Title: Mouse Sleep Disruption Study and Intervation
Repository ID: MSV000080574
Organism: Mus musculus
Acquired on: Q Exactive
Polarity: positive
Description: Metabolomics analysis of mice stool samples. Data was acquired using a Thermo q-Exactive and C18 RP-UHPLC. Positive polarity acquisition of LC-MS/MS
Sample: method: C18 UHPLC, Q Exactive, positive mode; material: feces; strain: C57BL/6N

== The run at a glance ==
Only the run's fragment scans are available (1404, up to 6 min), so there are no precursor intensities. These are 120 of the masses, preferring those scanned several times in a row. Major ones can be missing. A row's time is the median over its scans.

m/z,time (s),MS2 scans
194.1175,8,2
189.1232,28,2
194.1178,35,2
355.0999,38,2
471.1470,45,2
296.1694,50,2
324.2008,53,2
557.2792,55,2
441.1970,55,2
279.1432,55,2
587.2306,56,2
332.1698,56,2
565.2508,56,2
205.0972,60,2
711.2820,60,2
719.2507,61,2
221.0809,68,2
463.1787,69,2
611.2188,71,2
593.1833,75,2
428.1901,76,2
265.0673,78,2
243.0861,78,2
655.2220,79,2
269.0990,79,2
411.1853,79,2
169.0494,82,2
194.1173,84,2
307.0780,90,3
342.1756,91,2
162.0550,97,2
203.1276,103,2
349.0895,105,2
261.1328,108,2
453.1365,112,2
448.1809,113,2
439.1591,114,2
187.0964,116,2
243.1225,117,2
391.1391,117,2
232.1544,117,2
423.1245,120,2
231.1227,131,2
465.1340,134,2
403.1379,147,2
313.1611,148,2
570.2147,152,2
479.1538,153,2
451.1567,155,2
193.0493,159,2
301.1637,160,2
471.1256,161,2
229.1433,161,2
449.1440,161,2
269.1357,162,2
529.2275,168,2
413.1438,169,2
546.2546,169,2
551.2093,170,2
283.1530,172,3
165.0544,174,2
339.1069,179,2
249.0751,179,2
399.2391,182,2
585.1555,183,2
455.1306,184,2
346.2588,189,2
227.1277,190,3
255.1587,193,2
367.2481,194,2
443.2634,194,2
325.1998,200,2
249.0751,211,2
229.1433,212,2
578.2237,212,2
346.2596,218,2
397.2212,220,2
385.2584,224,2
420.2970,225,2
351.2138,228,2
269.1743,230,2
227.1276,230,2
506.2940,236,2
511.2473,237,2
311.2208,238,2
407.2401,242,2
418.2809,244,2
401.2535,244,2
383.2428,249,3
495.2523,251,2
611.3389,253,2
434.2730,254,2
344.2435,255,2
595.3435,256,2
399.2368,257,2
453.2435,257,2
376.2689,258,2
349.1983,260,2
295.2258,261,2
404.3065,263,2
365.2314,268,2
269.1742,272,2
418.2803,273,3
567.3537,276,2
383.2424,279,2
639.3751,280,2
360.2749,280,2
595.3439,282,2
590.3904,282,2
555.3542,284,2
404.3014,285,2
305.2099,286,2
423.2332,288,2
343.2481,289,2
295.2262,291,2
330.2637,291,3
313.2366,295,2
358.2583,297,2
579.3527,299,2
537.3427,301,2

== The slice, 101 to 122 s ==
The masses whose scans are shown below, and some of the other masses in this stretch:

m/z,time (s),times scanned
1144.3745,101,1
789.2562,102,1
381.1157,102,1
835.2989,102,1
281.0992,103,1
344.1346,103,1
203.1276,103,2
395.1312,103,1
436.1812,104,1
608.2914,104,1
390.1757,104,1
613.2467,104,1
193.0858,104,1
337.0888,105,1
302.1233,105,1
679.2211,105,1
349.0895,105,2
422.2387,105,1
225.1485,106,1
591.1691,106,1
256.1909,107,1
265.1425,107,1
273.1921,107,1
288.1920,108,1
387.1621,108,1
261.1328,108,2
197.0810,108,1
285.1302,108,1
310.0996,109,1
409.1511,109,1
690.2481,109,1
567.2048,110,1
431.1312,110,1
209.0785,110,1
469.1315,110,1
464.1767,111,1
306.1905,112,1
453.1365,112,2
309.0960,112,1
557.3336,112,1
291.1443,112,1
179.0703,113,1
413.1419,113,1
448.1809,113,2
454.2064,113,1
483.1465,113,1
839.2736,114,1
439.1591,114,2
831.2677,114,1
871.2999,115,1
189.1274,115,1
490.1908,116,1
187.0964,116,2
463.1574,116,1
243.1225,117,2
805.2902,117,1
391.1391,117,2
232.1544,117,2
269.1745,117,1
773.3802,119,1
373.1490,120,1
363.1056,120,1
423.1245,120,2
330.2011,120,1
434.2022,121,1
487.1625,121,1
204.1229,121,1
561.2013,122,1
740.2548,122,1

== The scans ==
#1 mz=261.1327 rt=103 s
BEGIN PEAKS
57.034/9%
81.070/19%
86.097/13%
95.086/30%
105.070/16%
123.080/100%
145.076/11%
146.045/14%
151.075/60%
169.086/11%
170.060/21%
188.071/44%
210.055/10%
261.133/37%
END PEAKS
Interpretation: Losses from the precursor: C6H12O6 to 81.070. Fragments with one fitting formula: 105.070 C8H9+, 95.086 C7H11+, 86.097 C5H12N+, 81.070 C6H9+, 57.034 C3H5O+.

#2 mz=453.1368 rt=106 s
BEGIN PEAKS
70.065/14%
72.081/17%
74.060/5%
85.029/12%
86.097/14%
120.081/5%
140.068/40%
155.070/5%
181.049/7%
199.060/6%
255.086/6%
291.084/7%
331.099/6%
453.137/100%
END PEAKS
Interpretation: Losses from the precursor: C6H10O5 to 291.084. Fragments with one fitting formula: 120.081 C8H10N+, 86.097 C5H12N+, 85.029 C4H5O2+, 74.060 C3H8NO+, 72.081 C4H10N+, 70.065 C4H8N+.

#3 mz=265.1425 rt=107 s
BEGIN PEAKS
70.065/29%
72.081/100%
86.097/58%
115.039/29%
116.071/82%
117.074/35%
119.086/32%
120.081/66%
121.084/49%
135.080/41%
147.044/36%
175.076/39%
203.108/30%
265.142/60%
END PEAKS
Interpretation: Losses from the precursor: C6H10O4 to 119.086. Fragments with one fitting formula: 120.081 C8H10N+, 119.086 C9H11+, 116.071 C5H10NO2+, 115.039 C5H7O3+, 86.097 C5H12N+, 72.081 C4H10N+, 70.065 C4H8N+.

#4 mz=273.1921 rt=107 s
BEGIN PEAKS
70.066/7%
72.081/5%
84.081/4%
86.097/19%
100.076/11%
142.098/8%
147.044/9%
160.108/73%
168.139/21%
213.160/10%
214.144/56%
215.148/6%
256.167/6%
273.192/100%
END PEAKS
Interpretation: Likely formula C12H24N4O3 ([M+H]+, ion C12H25N4O3+).
Annotated peaks: m/z 70.066 C4H8N+; m/z 72.081 C4H10N+; m/z 84.081 C5H10N+ (loss of C7H15N3O3); m/z 86.097 C5H12N+ (loss of C7H13N3O3); m/z 100.076 C5H10NO+ (loss of C7H15N3O2); m/z 142.098 C6H12N3O+ (loss of C6H13NO2); m/z 147.044 C9H7O2+; m/z 160.108 C6H14N3O2+ (loss of C6H11NO); m/z 168.139 C10H18NO+ (loss of C2H7N3O2); m/z 213.160 C11H21N2O2+ (loss of CH4N2O); m/z 214.144 C11H20NO3+ (loss of CH5N3); m/z 273.192 C12H25N4O3+ (precursor)
Chance of each structure for C12H24N4O3 [M+H]+: CCC(C)C(NC(=O)CCCCNC(=N)N)C(=O)O (in silico) (18%); CC(C)CC(NC(=O)CCCCNC(=N)N)C(=O)O (in silico) (4%); something else (78%)

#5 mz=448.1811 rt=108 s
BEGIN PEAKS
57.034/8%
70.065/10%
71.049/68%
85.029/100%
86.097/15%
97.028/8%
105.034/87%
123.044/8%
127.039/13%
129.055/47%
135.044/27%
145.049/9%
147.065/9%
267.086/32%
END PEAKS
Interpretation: Likely formula C19H26O11 ([M+NH4]+, ion C19H30NO11+). Class: Organooxygen compounds.
Annotated peaks: m/z 57.034 C3H5O+; m/z 71.049 C4H7O+; m/z 85.029 C4H5O2+; m/z 97.028 C5H5O2+; m/z 105.034 C7H5O+; m/z 123.044 C7H7O2+; m/z 127.039 C6H7O3+; m/z 129.055 C6H9O3+; m/z 135.044 C8H7O2+; m/z 145.049 C6H9O4+; m/z 147.065 C6H11O4+; m/z 267.086 C13H15O6+ (loss of C6H15NO5)

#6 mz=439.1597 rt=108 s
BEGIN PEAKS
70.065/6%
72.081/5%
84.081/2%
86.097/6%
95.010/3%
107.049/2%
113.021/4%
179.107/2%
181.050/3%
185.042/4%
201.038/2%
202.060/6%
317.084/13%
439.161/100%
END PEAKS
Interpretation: Fragments with one fitting formula: 86.097 C5H12N+, 84.081 C5H10N+, 72.081 C4H10N+, 70.065 C4H8N+.

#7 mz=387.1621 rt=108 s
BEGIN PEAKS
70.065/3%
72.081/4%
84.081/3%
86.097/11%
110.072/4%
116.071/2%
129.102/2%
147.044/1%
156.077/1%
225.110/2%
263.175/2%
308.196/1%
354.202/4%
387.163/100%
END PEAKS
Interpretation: Losses from the precursor: C6H10O5 to 225.110. Fragments with one fitting formula: 116.071 C5H10NO2+, 86.097 C5H12N+, 84.081 C5H10N+, 72.081 C4H10N+, 70.065 C4H8N+.

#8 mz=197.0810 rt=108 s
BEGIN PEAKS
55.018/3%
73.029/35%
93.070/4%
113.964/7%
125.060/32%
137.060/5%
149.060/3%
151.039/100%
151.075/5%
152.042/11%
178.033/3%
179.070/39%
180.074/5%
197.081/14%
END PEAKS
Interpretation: Likely formula C10H12O4 ([M+H]+, ion C10H13O4+). Class: Organooxygen compounds.
Annotated peaks: m/z 73.029 C3H5O2+ (loss of C7H8O2); m/z 125.060 C7H9O2+ (loss of C3H4O2); m/z 137.060 C8H9O2+ (loss of C2H4O2); m/z 151.039 C8H7O3+ (loss of C2H6O); m/z 151.075 C9H11O2+ (loss of CH2O2); m/z 179.070 C10H11O3+ (loss of H2O); m/z 197.081 C10H13O4+ (precursor)
Chance of each structure for C10H12O4 [M+H]+: beta-Hydroxypropiovanillone, COc1cc(C(=O)CCO)ccc1O (20%); something else (80%)

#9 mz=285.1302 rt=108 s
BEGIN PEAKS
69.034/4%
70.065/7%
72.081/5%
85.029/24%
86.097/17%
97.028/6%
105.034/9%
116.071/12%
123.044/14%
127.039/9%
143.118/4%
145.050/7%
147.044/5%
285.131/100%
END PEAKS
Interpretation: Fragments with one fitting formula: 116.071 C5H10NO2+, 85.029 C4H5O2+, 72.081 C4H10N+, 70.065 C4H8N+, 69.034 C4H5O+.

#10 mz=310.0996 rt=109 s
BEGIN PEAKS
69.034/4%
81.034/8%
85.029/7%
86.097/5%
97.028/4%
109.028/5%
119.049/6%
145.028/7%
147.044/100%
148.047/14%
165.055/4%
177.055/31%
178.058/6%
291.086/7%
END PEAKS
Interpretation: Ion formula probably C15H17O7+. The selected precursor is its M+1 isotope peak.

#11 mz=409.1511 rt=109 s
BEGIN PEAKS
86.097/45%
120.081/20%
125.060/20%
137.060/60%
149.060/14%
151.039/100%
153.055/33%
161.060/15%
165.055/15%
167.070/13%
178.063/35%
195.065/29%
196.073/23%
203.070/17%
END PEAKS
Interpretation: Fragments with one fitting formula: 153.055 C8H9O3+, 120.081 C8H10N+, 86.097 C5H12N+. Tentative formulas, best first: C21H21N4O5+, score 0.12.

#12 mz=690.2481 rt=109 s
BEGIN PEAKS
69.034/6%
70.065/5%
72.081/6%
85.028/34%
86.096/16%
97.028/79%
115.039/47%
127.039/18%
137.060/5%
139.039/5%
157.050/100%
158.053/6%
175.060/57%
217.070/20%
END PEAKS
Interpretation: Fragments with one fitting formula: 115.039 C5H7O3+, 86.096 C5H12N+, 85.028 C4H5O2+, 72.081 C4H10N+, 69.034 C4H5O+. Tentative formulas, best first: C26H44NO20+, score 0.28.

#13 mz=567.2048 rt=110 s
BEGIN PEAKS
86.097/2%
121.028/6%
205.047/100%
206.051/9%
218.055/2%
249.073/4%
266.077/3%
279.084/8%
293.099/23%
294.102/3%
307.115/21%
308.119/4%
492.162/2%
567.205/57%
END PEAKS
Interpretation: Likely formula C25H36O13 ([M+Na]+, ion C25H36NaO13+).
Annotated peaks: m/z 121.028 C7H5O2+; m/z 205.047 C9H10NaO4+; m/z 279.084 C12H16NaO6+; m/z 293.099 C13H18NaO6+; m/z 307.115 C14H20NaO6+; m/z 567.205 C25H36NaO13+ (precursor)

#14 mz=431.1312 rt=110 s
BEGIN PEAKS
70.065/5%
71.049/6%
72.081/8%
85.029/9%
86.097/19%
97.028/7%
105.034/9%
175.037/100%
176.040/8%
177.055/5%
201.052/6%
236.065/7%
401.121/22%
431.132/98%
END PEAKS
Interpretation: Losses from the precursor: CH2O to 401.121. Fragments with one fitting formula: 86.097 C5H12N+, 85.029 C4H5O2+, 72.081 C4H10N+, 71.049 C4H7O+, 70.065 C4H8N+.

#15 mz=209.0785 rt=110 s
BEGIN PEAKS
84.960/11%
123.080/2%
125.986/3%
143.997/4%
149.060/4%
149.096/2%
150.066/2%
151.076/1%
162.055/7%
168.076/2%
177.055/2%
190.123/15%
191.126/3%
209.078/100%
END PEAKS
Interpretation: Ion formula C9H14NaO4+; adduct and structure open. This ion alone may not settle the call.

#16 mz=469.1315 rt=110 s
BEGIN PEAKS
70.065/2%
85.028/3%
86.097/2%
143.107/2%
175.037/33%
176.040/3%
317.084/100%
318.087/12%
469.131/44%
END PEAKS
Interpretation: Likely Gaultherin, COC(=O)c1ccccc1OC1OC(COC2OCC(O)C(O)C2O)C(O)C(O)C1O or a close isomer (C19H26O12, [M+Na]+). Class: Organooxygen compounds.
Annotated peaks: m/z 175.037 C8H8NaO3+; m/z 317.084 C11H18NaO9+ (loss of C8H8O3); m/z 469.131 C19H26NaO12+ (precursor)
Chance of each structure for C19H26O12 [M+Na]+: Gaultherin, COC(=O)c1ccccc1OC1OC(COC2OCC(O)C(O)C2O)C(O)C(O)C1O (39%); something else (61%)

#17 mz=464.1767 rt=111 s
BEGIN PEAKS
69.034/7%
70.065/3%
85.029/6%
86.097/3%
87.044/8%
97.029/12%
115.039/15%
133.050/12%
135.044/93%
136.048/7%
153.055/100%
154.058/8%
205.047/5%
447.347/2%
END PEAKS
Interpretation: Appears at about the same time as scan 16, and the two masses fit one molecule, C19H26O12, as [M+Na]+ there and [M+NH4]+ here. So this ion is probably C19H30NO12+.
Annotated peaks: m/z 69.034 C4H5O+; m/z 85.029 C4H5O2+; m/z 87.044 C4H7O2+; m/z 97.029 C5H5O2+; m/z 115.039 C5H7O3+; m/z 133.050 C5H9O4+; m/z 135.044 C8H7O2+; m/z 153.055 C8H9O3+

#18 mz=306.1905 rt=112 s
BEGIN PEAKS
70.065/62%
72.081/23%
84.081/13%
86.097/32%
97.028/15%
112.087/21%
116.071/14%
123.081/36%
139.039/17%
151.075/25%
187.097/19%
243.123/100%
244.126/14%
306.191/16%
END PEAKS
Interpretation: Likely formula C14H27NO6 ([M+H]+, ion C14H28NO6+). This scan alone may not settle the call.
Annotated peaks: m/z 70.065 C4H8N+; m/z 72.081 C4H10N+; m/z 84.081 C5H10N+; m/z 86.097 C5H12N+; m/z 97.028 C5H5O2+; m/z 116.071 C5H10NO2+ (loss of C9H18O4); m/z 123.081 C8H11O+; m/z 139.039 C7H7O3+; m/z 151.075 C9H11O2+; m/z 187.097 C9H15O4+ (loss of C5H13NO2); m/z 243.123 C12H19O5+; m/z 306.191 C14H28NO6+ (precursor)

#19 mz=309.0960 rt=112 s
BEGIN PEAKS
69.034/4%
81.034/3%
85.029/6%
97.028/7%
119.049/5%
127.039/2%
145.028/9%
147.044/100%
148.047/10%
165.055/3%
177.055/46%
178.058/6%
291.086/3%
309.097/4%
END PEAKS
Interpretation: Ion formula C15H17O7+; adduct and structure open.
Annotated peaks: m/z 85.029 C4H5O2+; m/z 97.028 C5H5O2+; m/z 119.049 C8H7O+ (loss of C7H10O6); m/z 145.028 C9H5O2+ (loss of C6H12O5); m/z 147.044 C9H7O2+ (loss of C6H10O5); m/z 177.055 C10H9O3+ (loss of C5H8O4); m/z 309.097 C15H17O7+ (precursor)

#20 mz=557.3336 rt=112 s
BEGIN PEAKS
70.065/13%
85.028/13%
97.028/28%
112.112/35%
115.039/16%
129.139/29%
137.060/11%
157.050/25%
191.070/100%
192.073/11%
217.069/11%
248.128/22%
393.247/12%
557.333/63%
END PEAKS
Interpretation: Likely formula C30H44N4O6 ([M+H]+, ion C30H45N4O6+).
Annotated peaks: m/z 70.065 C4H8N+; m/z 85.028 C4H5O2+; m/z 97.028 C5H5O2+; m/z 112.112 C7H14N+; m/z 115.039 C5H7O3+; m/z 129.139 C7H17N2+; m/z 137.060 C8H9O2+; m/z 157.050 C7H9O4+; m/z 191.070 C11H11O3+; m/z 217.069 C7H11N3O5+•; m/z 248.128 C14H18NO3+; m/z 393.247 C29H31N+•; m/z 557.333 C30H45N4O6+ (precursor)
Chance of each structure for C30H44N4O6 [M+H]+: COc1ccc(C=CC(=O)NCCCNCCCCN(CCCN)C(=O)CCc2ccc(O)c(O)c2)cc1OC (in silico) (6%); COc1ccc(C=CC(=O)NCCCNCCCCNCCCNC(=O)CCc2ccc(O)c(O)c2)cc1OC (in silico) (5%); something else (89%)

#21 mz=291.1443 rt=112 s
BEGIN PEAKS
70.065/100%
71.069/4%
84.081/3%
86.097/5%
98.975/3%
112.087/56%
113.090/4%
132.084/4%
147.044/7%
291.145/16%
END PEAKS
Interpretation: Fragments with one fitting formula: 70.065 C4H8N+. Tentative formulas, best first: C14H19N4O3+, score 0.28.

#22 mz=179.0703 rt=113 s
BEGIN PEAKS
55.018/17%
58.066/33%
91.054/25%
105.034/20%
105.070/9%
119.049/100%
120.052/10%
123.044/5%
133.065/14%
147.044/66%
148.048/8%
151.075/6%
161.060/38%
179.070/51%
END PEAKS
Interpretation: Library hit: Coniferyl aldehyde; C10H10O3; [M+H]+; COc1cc(C=CC=O)ccc1O. Isomers are not excluded.
Annotated peaks: m/z 55.018 C3H3O+ (loss of C7H8O2); m/z 91.054 C7H7+ benzyl/tropylium; m/z 105.070 C8H9+ (loss of C2H2O3); m/z 119.049 C8H7O+ (loss of C2H4O2); m/z 123.044 C7H7O2+ (loss of C3H4O); m/z 133.065 C9H9O+ (loss of CH2O2); m/z 147.044 C9H7O2+ coumaroyl acylium; m/z 151.075 C9H11O2+ (loss of CO); m/z 161.060 C10H9O2+ (loss of H2O); m/z 179.070 C10H11O3+ (precursor)

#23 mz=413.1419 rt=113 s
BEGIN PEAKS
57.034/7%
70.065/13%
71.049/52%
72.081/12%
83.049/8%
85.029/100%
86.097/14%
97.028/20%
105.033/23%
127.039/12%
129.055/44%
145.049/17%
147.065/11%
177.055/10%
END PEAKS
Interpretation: Fragments with one fitting formula: 97.028 C5H5O2+, 86.097 C5H12N+, 85.029 C4H5O2+, 83.049 C5H7O+, 72.081 C4H10N+, 71.049 C4H7O+, 70.065 C4H8N+, 57.034 C3H5O+.

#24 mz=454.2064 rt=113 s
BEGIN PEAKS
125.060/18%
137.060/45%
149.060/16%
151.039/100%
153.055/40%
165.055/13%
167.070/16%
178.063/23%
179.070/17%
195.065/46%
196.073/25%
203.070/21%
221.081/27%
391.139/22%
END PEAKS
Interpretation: Likely formula C22H28O9 ([M+NH4]+, ion C22H32NO9+).
Annotated peaks: m/z 125.060 C7H9O2+; m/z 137.060 C8H9O2+; m/z 149.060 C9H9O2+; m/z 151.039 C8H7O3+; m/z 153.055 C8H9O3+; m/z 165.055 C9H9O3+; m/z 167.070 C9H11O3+; m/z 178.063 C10H10O3+•; m/z 179.070 C10H11O3+; m/z 195.065 C10H11O4+; m/z 196.073 C10H12O4+•; m/z 203.070 C12H11O3+; m/z 221.081 C12H13O4+; m/z 391.139 C20H23O8+

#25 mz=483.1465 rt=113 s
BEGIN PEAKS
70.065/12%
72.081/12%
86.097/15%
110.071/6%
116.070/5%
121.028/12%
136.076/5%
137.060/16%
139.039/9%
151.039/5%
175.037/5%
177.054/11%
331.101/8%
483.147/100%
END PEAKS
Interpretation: Fragments with one fitting formula: 116.070 C5H10NO2+, 86.097 C5H12N+, 72.081 C4H10N+, 70.065 C4H8N+.

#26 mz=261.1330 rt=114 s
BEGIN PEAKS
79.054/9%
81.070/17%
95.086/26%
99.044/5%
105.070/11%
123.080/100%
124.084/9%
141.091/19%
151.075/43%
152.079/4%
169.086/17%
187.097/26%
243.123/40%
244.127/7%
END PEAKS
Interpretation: Ion formula C12H21O6+; adduct and structure open.
Annotated peaks: m/z 79.054 C6H7+ (loss of C6H14O6); m/z 81.070 C6H9+ (loss of C6H12O6); m/z 95.086 C7H11+ (loss of C5H10O6); m/z 99.044 C5H7O2+ (loss of C7H14O4); m/z 105.070 C8H9+; m/z 123.080 C8H11O+ (loss of C4H10O5); m/z 141.091 C8H13O2+ (loss of C4H8O4); m/z 151.075 C9H11O2+; m/z 169.086 C9H13O3+ (loss of C3H8O3); m/z 187.097 C9H15O4+ (loss of C3H6O2); m/z 243.123 C12H19O5+ (loss of H2O)

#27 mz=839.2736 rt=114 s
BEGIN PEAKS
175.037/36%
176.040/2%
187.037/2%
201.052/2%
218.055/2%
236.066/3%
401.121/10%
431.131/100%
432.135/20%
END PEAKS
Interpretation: Ion formula C40H48NaO18+; adduct and structure open.
Annotated peaks: m/z 175.037 C8H8NaO3+

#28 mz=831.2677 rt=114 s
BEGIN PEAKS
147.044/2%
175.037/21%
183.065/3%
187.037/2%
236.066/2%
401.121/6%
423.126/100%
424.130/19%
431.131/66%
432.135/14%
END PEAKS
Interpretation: Likely formula C38H48O19 ([M+Na]+, ion C38H48NaO19+).
Annotated peaks: m/z 175.037 C8H8NaO3+

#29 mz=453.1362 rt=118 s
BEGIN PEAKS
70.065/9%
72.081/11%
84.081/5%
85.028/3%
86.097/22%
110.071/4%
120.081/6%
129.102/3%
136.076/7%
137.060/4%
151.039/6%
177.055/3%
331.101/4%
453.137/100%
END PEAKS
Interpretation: Elutes with scan 5, and together they fit one molecule, C19H26O11, as [M+NH4]+ there and [M+Na]+ here. Going by this scan only: Fragments with one fitting formula: 120.081 C8H10N+, 110.071 C5H8N3+, 86.097 C5H12N+, 85.028 C4H5O2+, 84.081 C5H10N+, 72.081 C4H10N+, 70.065 C4H8N+. Tentative formulas, best first: C17H21N6O9+, score 0.24.

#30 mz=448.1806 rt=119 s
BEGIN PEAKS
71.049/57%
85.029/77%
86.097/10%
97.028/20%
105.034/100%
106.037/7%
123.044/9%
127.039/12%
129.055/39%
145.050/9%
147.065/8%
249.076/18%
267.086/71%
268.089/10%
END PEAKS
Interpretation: Likely formula C19H26O11 ([M+NH4]+, ion C19H30NO11+).
Annotated peaks: m/z 71.049 C4H7O+; m/z 85.029 C4H5O2+; m/z 97.028 C5H5O2+; m/z 105.034 C7H5O+; m/z 123.044 C7H7O2+; m/z 127.039 C6H7O3+; m/z 129.055 C6H9O3+; m/z 145.050 C6H9O4+; m/z 147.065 C6H11O4+; m/z 267.086 C13H15O6+ (loss of C6H15NO5)

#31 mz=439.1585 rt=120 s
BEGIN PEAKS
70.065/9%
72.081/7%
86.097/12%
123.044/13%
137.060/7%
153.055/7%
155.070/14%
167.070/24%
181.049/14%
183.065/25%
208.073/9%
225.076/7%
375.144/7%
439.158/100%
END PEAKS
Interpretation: Losses from the precursor: CH2O2 + H2O to 375.144. Fragments with one fitting formula: 123.044 C7H7O2+, 86.097 C5H12N+, 72.081 C4H10N+, 70.065 C4H8N+. Tentative formulas, best first: C15H28N4O9P+, score 0.25.

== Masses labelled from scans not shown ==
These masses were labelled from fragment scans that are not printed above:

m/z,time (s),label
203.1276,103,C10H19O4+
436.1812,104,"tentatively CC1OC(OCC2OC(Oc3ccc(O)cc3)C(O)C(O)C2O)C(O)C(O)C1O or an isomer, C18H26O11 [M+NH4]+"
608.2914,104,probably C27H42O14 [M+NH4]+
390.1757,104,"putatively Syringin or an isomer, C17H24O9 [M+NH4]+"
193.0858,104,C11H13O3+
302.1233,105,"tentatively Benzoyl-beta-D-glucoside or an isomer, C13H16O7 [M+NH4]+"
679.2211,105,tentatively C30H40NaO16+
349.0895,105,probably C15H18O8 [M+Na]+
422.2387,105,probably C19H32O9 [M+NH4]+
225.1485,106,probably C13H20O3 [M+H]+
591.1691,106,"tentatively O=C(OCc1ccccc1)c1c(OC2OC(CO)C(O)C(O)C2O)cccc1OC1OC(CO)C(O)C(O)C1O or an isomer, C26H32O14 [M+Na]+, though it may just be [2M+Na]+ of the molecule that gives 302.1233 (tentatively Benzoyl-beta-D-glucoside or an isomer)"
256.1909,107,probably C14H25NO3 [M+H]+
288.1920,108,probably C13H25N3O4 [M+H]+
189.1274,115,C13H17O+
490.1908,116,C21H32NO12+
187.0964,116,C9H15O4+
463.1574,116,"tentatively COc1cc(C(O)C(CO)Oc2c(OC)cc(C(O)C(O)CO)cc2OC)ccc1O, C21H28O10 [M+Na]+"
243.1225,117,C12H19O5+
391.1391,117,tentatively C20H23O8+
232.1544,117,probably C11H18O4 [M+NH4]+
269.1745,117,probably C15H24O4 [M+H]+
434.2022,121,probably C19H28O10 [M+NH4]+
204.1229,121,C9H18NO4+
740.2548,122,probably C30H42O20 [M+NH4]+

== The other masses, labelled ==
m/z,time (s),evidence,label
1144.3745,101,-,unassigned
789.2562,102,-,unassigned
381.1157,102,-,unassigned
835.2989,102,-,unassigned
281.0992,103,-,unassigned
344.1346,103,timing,probably [M+NH4]+ of the molecule that gives 349.0895 (C15H18O8)
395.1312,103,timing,probably [M+Na]+ of the molecule that gives 390.1757 (putatively Syringin or an isomer)
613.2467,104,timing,probably [M+Na]+ of the molecule that gives 608.2914 (C27H42O14)
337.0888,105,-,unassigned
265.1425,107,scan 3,unassigned
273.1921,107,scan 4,probably C12H24N4O3 [M+H]+
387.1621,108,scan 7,unassigned
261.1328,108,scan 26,C12H21O6+
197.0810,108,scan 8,probably C10H12O4 [M+H]+
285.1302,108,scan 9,unassigned
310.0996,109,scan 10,perhaps an isotope peak of C15H17O7+
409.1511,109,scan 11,unassigned
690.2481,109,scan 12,unassigned
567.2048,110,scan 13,probably C25H36O13 [M+Na]+
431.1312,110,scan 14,unassigned
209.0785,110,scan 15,probably C9H14NaO4+
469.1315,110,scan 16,"likely Gaultherin or an isomer, C19H26O12 [M+Na]+"
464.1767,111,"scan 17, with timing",probably [M+NH4]+ of the molecule that gives 469.1315 (likely Gaultherin or an isomer)
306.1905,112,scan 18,probably C14H27NO6 [M+H]+
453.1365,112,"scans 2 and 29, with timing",probably [M+Na]+ of the molecule that gives 448.1809 (C19H26O11)
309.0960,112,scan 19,C15H17O7+
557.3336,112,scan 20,probably C30H44N4O6 [M+H]+
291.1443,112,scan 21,unassigned
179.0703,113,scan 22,"putatively Coniferyl aldehyde, C10H10O3 [M+H]+"
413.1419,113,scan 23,unassigned
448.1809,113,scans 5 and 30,probably C19H26O11 [M+NH4]+
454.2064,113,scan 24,probably C22H28O9 [M+NH4]+
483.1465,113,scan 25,unassigned
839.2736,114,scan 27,C40H48NaO18+
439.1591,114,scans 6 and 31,unassigned
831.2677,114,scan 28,probably C38H48O19 [M+Na]+
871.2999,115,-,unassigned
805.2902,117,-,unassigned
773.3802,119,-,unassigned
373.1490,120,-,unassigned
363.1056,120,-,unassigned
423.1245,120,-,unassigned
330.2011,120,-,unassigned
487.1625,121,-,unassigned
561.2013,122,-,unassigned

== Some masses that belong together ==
- At 104 s, 2 masses probably come from one molecule, C27H42O14: 608.2914 [M+NH4]+ and 613.2467 [M+Na]+.
- At 104 s, 2 masses probably come from one molecule, putatively Syringin or an isomer (C17H24O9): 390.1757 [M+NH4]+ and 395.1312 [M+Na]+.
- At 105 s, 2 masses probably come from one molecule, C15H18O8: 349.0895 [M+Na]+ and 344.1346 [M+NH4]+.
- At 110 s, 2 masses probably come from one molecule, likely Gaultherin or an isomer (C19H26O12): 469.1315 [M+Na]+ and 464.1767 [M+NH4]+.
- At 113 s, 2 masses probably come from one molecule, C19H26O11: 448.1809 [M+NH4]+ and 453.1365 [M+Na]+.